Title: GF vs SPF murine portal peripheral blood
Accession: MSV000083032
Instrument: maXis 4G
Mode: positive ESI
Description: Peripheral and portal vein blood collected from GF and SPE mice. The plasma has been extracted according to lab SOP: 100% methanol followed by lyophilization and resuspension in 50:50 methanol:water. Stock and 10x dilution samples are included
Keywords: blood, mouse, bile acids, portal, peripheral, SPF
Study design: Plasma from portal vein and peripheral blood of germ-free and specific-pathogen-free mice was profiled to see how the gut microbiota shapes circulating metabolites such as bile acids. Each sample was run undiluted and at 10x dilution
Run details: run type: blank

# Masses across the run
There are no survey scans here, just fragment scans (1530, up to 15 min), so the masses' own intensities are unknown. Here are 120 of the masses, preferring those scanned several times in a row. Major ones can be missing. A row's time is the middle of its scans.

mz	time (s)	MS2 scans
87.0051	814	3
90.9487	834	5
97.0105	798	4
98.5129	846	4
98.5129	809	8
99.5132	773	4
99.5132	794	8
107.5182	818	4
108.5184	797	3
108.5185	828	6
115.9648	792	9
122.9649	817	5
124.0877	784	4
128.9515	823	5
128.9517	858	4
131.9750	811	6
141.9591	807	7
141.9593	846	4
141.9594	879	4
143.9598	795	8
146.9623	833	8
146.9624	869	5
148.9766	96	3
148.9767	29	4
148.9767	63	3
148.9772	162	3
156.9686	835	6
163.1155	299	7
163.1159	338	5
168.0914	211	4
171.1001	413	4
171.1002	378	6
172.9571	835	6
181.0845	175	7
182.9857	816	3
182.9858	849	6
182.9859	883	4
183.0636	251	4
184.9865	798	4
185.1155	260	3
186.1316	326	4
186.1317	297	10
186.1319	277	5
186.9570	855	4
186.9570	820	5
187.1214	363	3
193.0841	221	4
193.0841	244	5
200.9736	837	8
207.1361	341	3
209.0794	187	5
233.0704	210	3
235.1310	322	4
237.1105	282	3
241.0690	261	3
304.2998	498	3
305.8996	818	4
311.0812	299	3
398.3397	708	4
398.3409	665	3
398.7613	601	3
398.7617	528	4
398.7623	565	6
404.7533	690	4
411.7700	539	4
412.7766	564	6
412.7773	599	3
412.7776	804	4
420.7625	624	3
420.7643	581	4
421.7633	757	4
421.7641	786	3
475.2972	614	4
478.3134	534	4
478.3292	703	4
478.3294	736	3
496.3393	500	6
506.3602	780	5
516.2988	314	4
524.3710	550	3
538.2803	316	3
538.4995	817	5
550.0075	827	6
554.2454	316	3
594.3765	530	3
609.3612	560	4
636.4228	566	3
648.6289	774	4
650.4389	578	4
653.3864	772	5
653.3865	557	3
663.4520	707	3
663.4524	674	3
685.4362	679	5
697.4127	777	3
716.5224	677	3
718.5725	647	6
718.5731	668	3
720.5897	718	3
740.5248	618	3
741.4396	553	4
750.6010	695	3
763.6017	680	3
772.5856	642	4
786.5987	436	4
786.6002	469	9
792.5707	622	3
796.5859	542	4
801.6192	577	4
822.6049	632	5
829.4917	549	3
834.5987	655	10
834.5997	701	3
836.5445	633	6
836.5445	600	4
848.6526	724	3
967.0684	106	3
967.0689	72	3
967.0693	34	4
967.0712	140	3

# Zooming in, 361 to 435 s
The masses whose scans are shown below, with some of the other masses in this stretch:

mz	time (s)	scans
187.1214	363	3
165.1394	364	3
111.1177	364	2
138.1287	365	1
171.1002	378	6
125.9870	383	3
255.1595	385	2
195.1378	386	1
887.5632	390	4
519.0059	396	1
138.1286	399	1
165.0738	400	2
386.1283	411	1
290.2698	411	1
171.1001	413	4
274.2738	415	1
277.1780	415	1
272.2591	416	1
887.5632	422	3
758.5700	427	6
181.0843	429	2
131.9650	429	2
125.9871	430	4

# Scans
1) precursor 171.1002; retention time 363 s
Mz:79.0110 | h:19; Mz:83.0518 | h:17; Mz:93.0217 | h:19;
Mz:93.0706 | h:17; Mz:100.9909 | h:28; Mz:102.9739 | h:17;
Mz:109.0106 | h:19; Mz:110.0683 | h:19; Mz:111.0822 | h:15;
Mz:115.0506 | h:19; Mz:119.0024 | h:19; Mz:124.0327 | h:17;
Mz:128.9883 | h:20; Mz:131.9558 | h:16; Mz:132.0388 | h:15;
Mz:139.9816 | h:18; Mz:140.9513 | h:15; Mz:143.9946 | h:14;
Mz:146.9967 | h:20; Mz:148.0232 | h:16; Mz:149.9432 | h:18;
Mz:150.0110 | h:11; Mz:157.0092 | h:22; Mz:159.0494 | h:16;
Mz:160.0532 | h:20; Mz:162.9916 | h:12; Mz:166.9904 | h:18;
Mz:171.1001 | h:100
No formula scored well. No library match.

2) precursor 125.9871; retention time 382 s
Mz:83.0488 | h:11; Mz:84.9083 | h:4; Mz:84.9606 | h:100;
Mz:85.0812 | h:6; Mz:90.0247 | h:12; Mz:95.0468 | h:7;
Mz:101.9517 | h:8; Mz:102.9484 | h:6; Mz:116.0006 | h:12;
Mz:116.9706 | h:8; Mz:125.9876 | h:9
Tentative composition C3H6Cl2N+. This scan alone may not settle the call. Confidence 0.64.

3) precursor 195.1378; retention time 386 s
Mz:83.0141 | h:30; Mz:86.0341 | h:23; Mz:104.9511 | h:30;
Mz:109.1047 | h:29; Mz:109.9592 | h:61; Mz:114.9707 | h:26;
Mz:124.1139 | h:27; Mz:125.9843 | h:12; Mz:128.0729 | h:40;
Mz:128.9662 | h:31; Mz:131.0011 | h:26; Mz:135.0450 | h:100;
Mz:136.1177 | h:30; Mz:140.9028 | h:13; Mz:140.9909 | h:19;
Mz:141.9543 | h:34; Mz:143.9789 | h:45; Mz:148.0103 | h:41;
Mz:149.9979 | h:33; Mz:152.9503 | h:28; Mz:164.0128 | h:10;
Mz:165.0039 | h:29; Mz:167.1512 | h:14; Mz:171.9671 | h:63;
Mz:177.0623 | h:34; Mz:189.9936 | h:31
Tentative composition C12H19O2+. May be an in-source fragment. Some main peaks are unassigned, so the spectrum may be mixed.

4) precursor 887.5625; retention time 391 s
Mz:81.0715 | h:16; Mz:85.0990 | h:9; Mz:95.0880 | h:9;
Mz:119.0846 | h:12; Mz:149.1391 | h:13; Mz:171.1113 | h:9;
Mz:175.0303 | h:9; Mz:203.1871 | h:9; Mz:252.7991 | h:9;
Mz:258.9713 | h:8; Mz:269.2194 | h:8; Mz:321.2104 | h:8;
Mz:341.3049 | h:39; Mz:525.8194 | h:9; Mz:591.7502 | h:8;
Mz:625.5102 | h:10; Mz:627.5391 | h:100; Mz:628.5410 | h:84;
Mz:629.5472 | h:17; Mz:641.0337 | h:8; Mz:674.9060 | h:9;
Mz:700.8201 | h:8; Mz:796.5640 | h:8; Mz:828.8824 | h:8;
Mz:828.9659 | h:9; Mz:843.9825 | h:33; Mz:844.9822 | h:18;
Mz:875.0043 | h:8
C47H84O13P+; most likely C47H83O13P as [M+H]+. No structure assigned. Confidence 0.83. Likely class: Glycerophospholipids.

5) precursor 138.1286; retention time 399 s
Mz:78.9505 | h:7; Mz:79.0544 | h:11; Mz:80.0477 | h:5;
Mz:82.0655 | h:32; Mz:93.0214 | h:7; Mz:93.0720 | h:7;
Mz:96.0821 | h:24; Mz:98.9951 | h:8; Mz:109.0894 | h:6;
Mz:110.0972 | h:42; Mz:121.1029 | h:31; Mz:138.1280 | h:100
Precursor loses NH3 to 121.1029, C2H4 to 110.0972, C3H6 to 96.0821, C4H8 to 82.0655. C9H16N+; most likely C9H15N as [M+H]+. No structure assigned. Confidence 0.90.

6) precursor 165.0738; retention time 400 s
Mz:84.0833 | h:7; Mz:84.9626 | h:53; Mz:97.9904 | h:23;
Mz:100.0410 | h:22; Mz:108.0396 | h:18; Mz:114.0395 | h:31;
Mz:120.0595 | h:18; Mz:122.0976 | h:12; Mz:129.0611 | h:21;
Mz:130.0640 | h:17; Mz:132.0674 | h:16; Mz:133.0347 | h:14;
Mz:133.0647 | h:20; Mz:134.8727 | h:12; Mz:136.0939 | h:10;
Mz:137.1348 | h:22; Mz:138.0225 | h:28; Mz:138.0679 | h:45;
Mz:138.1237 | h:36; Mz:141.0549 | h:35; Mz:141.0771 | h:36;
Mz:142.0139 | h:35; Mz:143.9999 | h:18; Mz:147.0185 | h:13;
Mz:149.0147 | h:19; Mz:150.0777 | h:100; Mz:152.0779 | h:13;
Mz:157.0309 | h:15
No formula scored well. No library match.

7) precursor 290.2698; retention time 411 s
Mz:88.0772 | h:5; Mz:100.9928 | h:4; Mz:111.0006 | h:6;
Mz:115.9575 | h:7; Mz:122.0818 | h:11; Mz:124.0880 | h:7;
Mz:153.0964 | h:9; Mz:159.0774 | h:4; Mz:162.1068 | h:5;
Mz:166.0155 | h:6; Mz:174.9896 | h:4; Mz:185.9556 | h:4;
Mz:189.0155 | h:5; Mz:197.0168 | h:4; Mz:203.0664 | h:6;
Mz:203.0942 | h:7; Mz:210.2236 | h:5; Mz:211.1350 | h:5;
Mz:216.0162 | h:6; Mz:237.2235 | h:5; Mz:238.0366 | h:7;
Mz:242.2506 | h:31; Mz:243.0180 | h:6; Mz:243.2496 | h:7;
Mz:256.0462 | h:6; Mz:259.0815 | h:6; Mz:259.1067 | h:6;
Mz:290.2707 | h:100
No formula scored well. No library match.

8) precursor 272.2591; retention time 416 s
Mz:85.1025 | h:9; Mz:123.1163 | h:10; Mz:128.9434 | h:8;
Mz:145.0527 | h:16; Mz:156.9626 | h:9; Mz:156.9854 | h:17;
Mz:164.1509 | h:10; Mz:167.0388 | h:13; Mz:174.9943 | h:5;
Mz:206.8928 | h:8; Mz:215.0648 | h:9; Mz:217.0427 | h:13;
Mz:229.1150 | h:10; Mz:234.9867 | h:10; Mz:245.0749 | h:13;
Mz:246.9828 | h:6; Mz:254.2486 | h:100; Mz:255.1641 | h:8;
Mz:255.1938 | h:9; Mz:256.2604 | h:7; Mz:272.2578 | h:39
Composition C16H34NO2+; not identified further.

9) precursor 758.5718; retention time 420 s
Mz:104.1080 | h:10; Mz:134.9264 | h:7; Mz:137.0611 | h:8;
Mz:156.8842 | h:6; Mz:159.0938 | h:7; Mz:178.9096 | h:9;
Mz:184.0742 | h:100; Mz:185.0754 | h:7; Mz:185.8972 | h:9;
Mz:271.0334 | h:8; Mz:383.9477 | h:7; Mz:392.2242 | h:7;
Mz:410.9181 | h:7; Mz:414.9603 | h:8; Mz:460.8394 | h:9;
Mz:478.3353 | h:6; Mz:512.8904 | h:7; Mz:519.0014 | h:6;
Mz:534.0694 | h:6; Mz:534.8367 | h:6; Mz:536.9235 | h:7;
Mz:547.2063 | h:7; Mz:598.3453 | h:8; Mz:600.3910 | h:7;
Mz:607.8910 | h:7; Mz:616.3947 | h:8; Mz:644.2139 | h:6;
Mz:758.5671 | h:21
PC 34:2, C42H80NO8P, [M+H]+; phosphatidylcholine by its class-specific fragments.

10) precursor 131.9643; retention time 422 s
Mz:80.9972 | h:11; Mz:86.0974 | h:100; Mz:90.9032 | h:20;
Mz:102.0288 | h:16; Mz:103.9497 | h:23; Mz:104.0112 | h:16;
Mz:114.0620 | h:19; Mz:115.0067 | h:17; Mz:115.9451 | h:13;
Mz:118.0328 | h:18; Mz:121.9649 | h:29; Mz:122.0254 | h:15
Reads as inorganic or metal-containing ion. This scan alone may not settle the call. Confidence 0.77.

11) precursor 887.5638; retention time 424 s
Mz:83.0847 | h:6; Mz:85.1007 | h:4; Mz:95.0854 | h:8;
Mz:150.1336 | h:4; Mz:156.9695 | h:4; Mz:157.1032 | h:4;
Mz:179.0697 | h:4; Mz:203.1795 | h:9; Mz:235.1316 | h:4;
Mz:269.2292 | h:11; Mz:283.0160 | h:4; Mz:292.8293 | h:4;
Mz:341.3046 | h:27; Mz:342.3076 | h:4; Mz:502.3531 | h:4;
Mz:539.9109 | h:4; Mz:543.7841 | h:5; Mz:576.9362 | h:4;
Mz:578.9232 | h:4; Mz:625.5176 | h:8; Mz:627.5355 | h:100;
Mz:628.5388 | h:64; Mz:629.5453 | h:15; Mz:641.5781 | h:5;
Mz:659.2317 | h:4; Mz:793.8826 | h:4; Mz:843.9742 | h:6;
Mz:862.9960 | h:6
C47H84O13P+; most likely C47H83O13P as [M+H]+. No structure assigned. Confidence 0.93. Likely class: Glycerophospholipids.

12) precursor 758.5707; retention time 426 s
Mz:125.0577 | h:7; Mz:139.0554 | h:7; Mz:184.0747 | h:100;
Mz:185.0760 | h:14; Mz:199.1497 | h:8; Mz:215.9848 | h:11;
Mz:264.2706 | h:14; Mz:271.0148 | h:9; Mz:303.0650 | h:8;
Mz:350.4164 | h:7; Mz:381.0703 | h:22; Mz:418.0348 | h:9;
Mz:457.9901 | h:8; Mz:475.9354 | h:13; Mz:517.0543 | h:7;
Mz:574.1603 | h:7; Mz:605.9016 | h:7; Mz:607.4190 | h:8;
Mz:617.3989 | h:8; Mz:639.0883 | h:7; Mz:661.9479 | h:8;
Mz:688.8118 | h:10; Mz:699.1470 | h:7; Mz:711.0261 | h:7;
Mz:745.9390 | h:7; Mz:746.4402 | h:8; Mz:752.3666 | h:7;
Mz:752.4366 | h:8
Fragments are those of a phosphatidylcholine. Mass fits PC 34:2, C42H80NO8P, as [M+H]+.

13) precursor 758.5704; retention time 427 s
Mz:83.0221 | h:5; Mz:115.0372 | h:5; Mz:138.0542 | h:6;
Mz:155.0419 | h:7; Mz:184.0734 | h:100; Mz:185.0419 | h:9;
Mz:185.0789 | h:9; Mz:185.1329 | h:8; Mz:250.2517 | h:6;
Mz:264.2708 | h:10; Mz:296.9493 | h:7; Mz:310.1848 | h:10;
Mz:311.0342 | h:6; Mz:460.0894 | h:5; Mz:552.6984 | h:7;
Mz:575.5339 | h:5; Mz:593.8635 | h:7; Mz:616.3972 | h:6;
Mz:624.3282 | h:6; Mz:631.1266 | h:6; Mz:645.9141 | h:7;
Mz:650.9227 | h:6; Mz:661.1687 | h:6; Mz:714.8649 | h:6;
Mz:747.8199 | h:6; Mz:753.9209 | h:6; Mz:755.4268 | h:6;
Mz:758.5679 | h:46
Lipid: PC 34:2 (C42H80NO8P, [M+H]+).

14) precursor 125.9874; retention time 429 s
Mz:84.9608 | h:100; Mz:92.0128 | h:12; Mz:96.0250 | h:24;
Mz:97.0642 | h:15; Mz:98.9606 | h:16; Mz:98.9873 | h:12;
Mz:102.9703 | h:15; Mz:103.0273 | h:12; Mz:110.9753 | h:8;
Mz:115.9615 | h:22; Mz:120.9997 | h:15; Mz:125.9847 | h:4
Reads as inorganic or metal-containing ion. This scan alone may not settle the call. Confidence 0.68.

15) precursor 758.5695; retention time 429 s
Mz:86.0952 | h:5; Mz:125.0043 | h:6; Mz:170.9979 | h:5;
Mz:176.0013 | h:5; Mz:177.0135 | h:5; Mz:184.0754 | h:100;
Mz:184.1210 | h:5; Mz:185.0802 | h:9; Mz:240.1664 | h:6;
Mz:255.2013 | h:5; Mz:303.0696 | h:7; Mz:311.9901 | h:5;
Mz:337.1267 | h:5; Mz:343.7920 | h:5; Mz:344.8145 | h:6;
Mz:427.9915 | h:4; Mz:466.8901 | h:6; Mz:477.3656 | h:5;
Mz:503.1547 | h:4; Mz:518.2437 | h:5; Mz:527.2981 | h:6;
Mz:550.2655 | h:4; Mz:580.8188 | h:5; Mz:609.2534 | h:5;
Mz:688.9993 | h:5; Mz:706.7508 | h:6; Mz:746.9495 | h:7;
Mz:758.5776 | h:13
PC 34:2, C42H80NO8P, [M+H]+; phosphatidylcholine by its class-specific fragments.

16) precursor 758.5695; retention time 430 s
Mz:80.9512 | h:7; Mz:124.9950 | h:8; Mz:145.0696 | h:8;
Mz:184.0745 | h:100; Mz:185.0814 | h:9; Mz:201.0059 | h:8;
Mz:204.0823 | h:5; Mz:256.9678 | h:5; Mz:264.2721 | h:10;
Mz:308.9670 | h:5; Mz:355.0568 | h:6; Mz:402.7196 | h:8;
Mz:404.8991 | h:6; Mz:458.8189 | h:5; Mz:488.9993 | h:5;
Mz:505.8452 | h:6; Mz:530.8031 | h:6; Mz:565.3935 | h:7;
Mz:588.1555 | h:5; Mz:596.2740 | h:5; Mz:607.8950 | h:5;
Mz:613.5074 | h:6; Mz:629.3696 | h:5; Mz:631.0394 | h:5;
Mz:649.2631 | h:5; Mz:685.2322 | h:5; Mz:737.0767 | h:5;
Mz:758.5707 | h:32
phosphatidylcholine; PC 34:2; C42H80NO8P; [M+H]+.

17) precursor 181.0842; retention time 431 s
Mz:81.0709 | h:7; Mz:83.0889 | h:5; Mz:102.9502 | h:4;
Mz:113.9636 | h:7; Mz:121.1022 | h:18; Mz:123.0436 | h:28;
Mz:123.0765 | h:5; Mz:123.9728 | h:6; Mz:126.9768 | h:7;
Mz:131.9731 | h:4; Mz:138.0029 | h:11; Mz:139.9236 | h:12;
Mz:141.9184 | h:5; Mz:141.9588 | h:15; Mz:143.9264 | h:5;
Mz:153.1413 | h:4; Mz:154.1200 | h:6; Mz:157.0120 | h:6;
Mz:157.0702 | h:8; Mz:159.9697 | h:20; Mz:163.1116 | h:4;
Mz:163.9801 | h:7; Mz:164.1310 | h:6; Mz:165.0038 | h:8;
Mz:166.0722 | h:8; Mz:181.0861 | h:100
No formula scored well. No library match.

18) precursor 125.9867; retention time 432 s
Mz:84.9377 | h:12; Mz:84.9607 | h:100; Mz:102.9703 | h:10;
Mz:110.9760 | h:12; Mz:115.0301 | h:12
Reads as inorganic or metal-containing ion. Confidence 0.65.

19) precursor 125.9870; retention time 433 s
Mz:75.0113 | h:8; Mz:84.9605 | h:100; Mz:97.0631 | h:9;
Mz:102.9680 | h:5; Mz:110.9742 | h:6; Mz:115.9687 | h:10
Reads as inorganic or metal-containing ion. Confidence 0.80.

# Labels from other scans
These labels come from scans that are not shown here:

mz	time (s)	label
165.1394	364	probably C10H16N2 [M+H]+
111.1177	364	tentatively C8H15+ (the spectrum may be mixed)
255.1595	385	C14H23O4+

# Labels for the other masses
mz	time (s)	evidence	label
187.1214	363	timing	probably [M+Na]+ of the molecule that gives 165.1394 (C10H16N2)
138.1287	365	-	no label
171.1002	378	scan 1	no label
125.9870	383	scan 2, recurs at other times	tentatively C3H6Cl2N+ (perhaps background, or a peak's tail)
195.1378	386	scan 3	tentatively C12H19O2+ (the spectrum may be mixed)
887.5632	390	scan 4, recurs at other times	probably C47H83O13P [M+H]+ (perhaps background, or a peak's tail)
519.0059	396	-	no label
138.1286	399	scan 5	probably C9H15N [M+H]+
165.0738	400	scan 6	no label
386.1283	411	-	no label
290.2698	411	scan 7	no label
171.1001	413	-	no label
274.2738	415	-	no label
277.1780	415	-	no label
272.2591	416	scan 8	probably C16H34NO2+
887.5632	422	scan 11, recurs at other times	probably C47H83O13P [M+H]+ (perhaps background, or a peak's tail)
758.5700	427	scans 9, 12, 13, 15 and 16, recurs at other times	PC 34:2, C42H80NO8P [M+H]+ (perhaps background, or a peak's tail)
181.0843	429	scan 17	no label
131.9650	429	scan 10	probably an inorganic or metal-containing ion
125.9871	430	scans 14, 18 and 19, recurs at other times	probably an inorganic or metal-containing ion (perhaps background, or a peak's tail)

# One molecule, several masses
- At 364 s, 2 masses probably come from one molecule, C10H16N2: 165.1394 [M+H]+ and 187.1214 [M+Na]+.